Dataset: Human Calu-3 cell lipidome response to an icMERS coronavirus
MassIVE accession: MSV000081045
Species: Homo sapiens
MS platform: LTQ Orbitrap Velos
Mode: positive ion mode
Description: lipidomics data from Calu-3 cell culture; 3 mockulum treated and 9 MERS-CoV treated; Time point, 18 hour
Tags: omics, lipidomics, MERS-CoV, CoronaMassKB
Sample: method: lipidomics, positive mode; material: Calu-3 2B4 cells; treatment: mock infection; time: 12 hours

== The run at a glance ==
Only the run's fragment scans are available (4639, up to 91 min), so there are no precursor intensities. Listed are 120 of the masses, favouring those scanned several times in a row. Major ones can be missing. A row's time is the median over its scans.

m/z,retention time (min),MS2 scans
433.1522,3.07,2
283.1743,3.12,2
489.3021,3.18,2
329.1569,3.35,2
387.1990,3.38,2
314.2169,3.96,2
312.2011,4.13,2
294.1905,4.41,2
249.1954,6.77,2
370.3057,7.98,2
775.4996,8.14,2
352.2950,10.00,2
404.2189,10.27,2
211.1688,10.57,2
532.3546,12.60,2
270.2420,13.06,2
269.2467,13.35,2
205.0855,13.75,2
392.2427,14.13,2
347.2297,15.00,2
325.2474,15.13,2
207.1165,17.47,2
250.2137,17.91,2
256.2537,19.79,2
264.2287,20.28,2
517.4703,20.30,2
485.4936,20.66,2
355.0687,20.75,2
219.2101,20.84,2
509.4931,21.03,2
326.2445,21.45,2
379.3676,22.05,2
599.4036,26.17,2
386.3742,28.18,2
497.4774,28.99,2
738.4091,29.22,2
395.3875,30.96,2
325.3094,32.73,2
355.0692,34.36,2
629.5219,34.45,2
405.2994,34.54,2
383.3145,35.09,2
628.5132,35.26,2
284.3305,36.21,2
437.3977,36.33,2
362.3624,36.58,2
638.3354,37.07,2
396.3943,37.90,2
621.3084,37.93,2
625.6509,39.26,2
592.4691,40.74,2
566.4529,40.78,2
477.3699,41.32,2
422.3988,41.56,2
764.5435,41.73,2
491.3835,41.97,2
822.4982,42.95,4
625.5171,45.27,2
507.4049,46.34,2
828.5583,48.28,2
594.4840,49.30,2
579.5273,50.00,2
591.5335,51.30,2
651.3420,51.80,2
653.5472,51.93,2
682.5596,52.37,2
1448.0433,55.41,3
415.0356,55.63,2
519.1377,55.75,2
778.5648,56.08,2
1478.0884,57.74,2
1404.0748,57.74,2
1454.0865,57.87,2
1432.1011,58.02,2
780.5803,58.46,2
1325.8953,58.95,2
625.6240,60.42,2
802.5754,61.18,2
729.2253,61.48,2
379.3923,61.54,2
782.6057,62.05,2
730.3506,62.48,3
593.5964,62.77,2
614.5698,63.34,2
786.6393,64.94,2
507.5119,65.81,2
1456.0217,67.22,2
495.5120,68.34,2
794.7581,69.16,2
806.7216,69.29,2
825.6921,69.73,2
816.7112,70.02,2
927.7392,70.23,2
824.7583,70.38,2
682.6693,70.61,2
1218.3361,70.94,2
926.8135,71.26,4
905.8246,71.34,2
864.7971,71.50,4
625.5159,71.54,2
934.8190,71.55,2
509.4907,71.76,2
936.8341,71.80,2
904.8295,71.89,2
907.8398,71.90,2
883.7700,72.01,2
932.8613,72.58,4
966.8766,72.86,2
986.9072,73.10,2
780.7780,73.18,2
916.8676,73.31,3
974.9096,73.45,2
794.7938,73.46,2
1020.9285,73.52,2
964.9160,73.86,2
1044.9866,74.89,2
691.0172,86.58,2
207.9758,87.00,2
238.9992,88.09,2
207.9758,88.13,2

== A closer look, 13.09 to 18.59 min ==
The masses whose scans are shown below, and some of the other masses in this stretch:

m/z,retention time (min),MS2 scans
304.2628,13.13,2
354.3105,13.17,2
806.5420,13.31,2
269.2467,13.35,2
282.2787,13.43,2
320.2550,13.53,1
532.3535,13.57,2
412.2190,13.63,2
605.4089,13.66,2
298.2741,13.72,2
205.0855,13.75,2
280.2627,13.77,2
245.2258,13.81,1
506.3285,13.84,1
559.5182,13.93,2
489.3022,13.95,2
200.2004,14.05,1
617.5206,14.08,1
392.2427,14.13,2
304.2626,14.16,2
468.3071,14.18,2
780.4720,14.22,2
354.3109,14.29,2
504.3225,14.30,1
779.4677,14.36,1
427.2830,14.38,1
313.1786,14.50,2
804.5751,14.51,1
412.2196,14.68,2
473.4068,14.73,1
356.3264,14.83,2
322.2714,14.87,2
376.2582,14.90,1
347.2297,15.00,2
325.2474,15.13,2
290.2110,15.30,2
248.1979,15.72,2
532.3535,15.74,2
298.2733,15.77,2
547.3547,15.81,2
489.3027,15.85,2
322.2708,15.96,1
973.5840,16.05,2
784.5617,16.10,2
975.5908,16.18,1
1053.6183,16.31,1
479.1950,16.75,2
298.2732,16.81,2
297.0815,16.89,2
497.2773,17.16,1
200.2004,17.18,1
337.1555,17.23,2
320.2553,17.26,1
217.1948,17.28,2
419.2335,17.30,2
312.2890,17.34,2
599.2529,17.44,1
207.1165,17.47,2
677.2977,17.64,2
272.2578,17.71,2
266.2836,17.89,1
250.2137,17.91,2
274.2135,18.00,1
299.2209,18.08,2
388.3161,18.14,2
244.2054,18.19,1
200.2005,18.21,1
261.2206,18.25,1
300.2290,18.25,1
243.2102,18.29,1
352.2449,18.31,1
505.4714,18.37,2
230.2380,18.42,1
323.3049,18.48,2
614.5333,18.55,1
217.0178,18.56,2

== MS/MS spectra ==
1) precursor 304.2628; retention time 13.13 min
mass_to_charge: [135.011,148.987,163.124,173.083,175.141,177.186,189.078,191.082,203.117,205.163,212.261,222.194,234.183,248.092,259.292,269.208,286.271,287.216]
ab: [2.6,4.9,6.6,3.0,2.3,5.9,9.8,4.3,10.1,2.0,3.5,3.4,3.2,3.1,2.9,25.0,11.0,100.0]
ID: Ion formula probably C20H34NO+. Some main peaks are unassigned, so the spectrum may be mixed.

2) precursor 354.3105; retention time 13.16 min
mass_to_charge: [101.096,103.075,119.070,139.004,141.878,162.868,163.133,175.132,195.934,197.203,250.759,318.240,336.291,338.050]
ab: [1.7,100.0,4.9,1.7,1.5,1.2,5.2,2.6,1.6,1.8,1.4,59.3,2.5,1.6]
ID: Reads as siloxane background ion. A better scan would help confirm this.

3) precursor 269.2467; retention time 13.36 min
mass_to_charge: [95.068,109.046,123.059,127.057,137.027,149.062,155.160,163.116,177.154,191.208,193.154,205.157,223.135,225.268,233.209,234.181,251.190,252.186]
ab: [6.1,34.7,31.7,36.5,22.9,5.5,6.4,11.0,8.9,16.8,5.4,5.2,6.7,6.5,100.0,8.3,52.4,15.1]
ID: Ion formula C17H33O2+; adduct and structure open. A better scan would help confirm this. Some main peaks are unassigned, so the spectrum may be mixed.

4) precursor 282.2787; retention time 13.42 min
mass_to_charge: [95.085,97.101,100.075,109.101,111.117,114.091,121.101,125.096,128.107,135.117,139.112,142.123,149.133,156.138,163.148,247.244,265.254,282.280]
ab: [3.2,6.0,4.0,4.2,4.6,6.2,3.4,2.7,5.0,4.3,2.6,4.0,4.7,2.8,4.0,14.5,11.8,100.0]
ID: Ion formula C18H36NO+; adduct and structure open.
Fragment ions: 95.085 = C7H11+ | 97.101 = C7H13+ | 100.075 = C5H10NO+ | 109.101 = C8H13+ | 111.117 = C8H15+ | 114.091 = C6H12NO+ | 121.101 = C9H13+ | 125.096 = C8H13O+ | 128.107 = C7H14NO+ | 135.117 = C10H15+ | 139.112 = C9H15O+ | 142.123 = C8H16NO+ | 149.133 = C11H17+ | 156.138 = C9H18NO+ | 282.280 = C18H36NO+ precursor

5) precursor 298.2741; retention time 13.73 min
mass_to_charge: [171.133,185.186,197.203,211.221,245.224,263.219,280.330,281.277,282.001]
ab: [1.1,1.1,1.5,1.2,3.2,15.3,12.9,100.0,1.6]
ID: Ion formula probably C18H36NO2+. A better scan would help confirm this. Some main peaks are unassigned, so the spectrum may be mixed.

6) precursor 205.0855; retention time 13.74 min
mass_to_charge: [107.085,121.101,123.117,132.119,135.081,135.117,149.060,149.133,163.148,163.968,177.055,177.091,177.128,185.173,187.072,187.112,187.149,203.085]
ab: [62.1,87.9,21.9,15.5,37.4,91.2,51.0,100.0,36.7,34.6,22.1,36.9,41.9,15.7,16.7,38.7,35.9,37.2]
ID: Ion formula probably C12H13O3+.

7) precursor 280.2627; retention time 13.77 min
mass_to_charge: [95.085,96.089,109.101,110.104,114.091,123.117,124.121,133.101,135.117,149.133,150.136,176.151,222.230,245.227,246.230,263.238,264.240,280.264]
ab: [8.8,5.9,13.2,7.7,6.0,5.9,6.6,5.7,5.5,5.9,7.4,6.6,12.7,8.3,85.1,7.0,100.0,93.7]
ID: Ion formula C18H34NO+; adduct and structure open. A better scan would help confirm this. Some main peaks are unassigned, so the spectrum may be mixed.

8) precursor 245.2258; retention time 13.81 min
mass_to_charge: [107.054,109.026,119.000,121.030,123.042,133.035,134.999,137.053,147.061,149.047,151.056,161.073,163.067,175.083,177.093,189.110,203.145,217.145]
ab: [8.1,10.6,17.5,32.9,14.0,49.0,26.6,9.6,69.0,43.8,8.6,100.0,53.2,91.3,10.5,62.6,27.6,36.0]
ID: Ion formula C18H29+; adduct and structure open. A better scan would help confirm this. Some main peaks are unassigned, so the spectrum may be mixed.

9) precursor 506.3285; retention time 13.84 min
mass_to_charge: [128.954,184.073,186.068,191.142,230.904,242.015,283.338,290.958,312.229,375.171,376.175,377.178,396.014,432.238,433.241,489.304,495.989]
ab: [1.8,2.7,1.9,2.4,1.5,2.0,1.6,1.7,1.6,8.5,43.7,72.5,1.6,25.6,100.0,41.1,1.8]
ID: Ion formula probably C29H47NO4P+. What was isolated is the M+2 isotope of that ion.

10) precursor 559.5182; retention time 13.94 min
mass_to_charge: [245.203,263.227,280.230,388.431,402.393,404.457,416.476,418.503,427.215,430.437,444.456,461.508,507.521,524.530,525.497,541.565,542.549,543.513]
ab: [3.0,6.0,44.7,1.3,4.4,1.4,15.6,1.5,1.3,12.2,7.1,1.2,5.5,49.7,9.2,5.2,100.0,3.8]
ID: Ion formula probably C36H67N2O2+. A better scan would help confirm this. Some main peaks are unassigned, so the spectrum may be mixed.

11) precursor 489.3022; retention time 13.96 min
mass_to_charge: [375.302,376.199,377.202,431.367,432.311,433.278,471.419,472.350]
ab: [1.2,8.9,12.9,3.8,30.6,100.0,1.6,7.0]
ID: Ion formula probably C29H44O4P+. What was isolated is the M+2 isotope of that ion.

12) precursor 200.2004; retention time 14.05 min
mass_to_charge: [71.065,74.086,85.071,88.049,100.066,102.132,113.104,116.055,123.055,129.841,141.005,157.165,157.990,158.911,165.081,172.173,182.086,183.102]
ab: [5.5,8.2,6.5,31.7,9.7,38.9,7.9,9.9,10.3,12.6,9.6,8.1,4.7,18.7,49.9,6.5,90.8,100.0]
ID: Ion formula probably C12H26NO+. Some main peaks are unassigned, so the spectrum may be mixed.

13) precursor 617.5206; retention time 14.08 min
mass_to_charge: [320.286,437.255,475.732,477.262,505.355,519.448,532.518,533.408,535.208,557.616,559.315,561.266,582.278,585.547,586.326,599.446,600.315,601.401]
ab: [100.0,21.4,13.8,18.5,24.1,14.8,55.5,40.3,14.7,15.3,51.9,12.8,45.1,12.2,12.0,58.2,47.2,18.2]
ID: Ion formula probably C36H70N2NaO4+. This ion alone may not settle the call. Some main peaks are unassigned, so the spectrum may be mixed.

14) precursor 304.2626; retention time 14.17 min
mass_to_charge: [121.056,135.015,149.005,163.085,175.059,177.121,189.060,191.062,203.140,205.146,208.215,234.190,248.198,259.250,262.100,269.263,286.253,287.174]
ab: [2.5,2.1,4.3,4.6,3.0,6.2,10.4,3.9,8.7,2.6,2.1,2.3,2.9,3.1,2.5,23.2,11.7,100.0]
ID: Ion formula probably C20H34NO+. Some main peaks are unassigned, so the spectrum may be mixed.

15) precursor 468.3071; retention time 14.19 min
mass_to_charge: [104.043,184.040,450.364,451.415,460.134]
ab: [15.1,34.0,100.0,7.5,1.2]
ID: Ion formula probably C22H47NO7P+. A better scan would help confirm this. Some main peaks are unassigned, so the spectrum may be mixed.

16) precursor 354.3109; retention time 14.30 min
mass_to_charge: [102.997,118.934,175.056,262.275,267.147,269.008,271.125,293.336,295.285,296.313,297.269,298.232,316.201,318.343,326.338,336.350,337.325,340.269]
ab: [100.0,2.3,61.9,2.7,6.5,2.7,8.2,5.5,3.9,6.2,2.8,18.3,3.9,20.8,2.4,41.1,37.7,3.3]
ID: Reads as siloxane background ion. A better scan would help confirm this.

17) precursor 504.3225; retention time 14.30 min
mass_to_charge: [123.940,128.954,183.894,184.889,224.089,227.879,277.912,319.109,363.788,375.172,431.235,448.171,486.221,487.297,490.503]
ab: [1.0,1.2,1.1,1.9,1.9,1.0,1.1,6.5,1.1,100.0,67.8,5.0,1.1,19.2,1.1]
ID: Ion formula probably C29H47NO4P+.
Possible structures for C29H43O4P [M+NH4]+ (probability): CC(C)(C)c1cc2c(c(C(C)(C)C)c1)OP(=O)(O)Oc1c(cc(C(C)(C)C)cc1C(C)(C)C)C2: 47% | none of these: 53%
Fragment ions: 319.109 = C17H20O4P+ | 375.172 = C21H28O4P+ | 431.235 = C25H36O4P+ (C4H11N lost) | 487.297 = C29H44O4P+ (NH3 lost)

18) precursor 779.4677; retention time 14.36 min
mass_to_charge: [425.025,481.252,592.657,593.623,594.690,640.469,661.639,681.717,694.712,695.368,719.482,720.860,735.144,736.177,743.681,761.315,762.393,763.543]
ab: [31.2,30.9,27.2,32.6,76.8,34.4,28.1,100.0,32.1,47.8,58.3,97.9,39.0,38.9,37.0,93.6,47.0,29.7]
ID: Ion formula probably C44H68NaO10+. Some main peaks are unassigned, so the spectrum may be mixed.

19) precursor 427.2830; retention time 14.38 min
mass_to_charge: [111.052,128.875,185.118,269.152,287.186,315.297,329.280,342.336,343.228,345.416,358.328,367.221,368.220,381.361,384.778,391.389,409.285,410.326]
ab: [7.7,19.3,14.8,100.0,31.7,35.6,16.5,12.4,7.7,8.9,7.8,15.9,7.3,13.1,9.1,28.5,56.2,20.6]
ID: Ion formula probably C27H39O4+. A better scan would help confirm this.

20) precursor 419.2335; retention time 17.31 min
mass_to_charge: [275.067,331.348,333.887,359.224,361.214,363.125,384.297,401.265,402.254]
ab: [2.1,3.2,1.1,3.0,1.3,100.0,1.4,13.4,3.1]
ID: Ion formula C24H36O4P+; adduct and structure open. A better scan would help confirm this. Some main peaks are unassigned, so the spectrum may be mixed.

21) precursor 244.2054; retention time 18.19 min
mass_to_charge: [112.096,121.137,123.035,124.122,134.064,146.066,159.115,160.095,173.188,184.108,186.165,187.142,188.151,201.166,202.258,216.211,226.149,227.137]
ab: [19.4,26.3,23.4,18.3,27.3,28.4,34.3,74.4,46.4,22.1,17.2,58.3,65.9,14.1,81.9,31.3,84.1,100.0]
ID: Ion formula probably C17H26N+. Some main peaks are unassigned, so the spectrum may be mixed.

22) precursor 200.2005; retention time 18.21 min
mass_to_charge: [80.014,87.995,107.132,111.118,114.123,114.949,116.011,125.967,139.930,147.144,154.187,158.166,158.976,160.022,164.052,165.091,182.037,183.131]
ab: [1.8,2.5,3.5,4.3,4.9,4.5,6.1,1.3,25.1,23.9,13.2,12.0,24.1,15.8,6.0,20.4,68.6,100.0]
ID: Ion formula probably C12H26NO+. A better scan would help confirm this. Some main peaks are unassigned, so the spectrum may be mixed.

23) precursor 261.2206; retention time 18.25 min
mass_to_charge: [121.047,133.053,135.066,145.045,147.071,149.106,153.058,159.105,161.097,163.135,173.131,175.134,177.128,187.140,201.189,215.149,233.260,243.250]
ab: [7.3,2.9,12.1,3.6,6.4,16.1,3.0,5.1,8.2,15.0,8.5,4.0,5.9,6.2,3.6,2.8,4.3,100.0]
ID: Ion formula probably C18H29O+. A better scan would help confirm this. Some main peaks are unassigned, so the spectrum may be mixed.

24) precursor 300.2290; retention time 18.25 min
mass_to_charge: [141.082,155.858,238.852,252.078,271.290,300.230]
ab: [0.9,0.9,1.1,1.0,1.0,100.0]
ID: Ion formula C18H31NNaO+; adduct and structure open. This ion alone may not settle the call.

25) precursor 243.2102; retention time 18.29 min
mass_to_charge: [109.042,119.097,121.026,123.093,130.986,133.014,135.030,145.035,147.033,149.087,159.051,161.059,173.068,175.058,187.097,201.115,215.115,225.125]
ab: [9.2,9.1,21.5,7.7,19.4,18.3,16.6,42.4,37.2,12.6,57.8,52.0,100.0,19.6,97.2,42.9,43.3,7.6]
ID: Ion formula probably C18H27+. This ion alone may not settle the call. Some main peaks are unassigned, so the spectrum may be mixed.

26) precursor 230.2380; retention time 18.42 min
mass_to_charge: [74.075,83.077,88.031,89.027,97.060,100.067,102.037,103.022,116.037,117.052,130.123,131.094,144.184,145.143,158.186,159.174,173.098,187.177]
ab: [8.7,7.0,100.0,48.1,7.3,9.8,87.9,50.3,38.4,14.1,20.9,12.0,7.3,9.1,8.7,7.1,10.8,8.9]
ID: Formula: undetermined. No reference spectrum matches.

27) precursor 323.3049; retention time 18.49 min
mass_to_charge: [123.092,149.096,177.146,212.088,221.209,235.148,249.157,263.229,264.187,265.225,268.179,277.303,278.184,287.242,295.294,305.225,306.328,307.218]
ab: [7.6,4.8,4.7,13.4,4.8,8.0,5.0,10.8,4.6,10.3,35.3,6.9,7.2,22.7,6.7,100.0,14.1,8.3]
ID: Ion formula probably C20H39N2O+. A better scan would help confirm this. Some main peaks are unassigned, so the spectrum may be mixed.

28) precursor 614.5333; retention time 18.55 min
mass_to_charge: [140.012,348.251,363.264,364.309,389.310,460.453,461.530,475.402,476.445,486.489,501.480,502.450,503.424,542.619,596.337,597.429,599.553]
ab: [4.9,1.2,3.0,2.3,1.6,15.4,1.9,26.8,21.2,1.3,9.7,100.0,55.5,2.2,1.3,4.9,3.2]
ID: Reads as inorganic or metal-containing ion. A better scan would help confirm this.

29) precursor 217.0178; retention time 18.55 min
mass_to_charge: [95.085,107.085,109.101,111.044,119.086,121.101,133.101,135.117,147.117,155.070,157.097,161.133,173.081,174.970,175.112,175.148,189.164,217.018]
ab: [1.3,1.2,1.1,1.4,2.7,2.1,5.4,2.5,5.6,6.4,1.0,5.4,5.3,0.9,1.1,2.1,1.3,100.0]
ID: Low-mass fragments fit 111.044 C6H7O2+. Formula: undetermined. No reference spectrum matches.

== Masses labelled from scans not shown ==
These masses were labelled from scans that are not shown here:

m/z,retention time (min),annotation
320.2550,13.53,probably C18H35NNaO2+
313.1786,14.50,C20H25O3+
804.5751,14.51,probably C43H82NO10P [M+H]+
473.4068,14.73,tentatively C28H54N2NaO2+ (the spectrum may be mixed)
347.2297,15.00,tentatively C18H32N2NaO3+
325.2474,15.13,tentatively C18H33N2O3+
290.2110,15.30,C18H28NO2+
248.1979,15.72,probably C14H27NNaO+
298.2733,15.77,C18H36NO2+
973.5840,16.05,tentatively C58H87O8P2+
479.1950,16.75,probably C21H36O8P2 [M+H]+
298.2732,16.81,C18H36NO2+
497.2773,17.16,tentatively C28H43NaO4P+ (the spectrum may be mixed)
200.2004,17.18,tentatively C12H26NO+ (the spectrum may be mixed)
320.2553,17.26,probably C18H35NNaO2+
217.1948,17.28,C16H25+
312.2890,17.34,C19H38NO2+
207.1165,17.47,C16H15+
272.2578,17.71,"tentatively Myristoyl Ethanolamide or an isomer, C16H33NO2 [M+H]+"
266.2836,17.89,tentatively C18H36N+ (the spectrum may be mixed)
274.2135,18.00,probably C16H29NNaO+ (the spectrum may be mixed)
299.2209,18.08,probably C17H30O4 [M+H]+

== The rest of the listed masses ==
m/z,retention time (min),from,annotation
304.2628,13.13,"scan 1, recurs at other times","tentatively C20H34NO+ (the spectrum may be mixed) (perhaps background, or a peak's tail)"
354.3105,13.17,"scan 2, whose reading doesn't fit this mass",unassigned
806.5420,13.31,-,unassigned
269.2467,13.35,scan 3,probably C17H33O2+ (the spectrum may be mixed)
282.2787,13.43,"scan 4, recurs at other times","C18H36NO+ (perhaps background, or a peak's tail)"
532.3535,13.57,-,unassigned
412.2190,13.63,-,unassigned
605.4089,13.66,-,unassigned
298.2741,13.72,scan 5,tentatively C18H36NO2+ (the spectrum may be mixed)
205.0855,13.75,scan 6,tentatively C12H13O3+
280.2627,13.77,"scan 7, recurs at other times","probably C18H34NO+ (the spectrum may be mixed) (perhaps background, or a peak's tail)"
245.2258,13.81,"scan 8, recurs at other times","probably C18H29+ (the spectrum may be mixed) (perhaps background, or a peak's tail)"
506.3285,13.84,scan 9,perhaps an isotope peak of C29H47NO4P+
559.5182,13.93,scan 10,tentatively C36H67N2O2+ (the spectrum may be mixed)
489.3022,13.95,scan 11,perhaps an isotope peak of C29H44O4P+
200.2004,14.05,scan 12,tentatively C12H26NO+ (the spectrum may be mixed)
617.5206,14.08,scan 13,tentatively C36H70N2NaO4+ (the spectrum may be mixed)
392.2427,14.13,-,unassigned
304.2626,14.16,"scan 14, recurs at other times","tentatively C20H34NO+ (the spectrum may be mixed) (perhaps background, or a peak's tail)"
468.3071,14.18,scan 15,tentatively C22H47NO7P+ (the spectrum may be mixed)
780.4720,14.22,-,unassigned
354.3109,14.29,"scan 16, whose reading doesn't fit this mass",unassigned
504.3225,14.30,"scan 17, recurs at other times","tentatively C29H47NO4P+ (perhaps background, or a peak's tail)"
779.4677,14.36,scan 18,tentatively C44H68NaO10+ (the spectrum may be mixed)
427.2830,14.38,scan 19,tentatively C27H39O4+
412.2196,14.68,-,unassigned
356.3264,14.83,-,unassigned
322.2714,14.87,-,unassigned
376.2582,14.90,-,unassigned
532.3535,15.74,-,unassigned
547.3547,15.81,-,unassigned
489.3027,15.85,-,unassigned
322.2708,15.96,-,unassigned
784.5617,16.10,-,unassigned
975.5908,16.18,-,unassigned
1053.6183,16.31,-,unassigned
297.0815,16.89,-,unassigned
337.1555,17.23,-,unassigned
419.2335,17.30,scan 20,probably C24H36O4P+ (the spectrum may be mixed)
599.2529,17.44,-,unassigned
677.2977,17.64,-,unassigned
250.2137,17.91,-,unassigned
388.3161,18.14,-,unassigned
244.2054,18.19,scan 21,tentatively C17H26N+ (the spectrum may be mixed)
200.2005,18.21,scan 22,tentatively C12H26NO+ (the spectrum may be mixed)
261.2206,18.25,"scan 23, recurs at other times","tentatively C18H29O+ (the spectrum may be mixed) (perhaps background, or a peak's tail)"
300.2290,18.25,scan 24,probably C18H31NNaO+
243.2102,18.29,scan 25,tentatively C18H27+ (the spectrum may be mixed)
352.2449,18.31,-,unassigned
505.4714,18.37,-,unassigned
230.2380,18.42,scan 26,unassigned
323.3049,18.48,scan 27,tentatively C20H39N2O+ (the spectrum may be mixed)
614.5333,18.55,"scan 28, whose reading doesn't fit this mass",unassigned
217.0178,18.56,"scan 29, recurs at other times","unassigned (perhaps background, or a peak's tail)"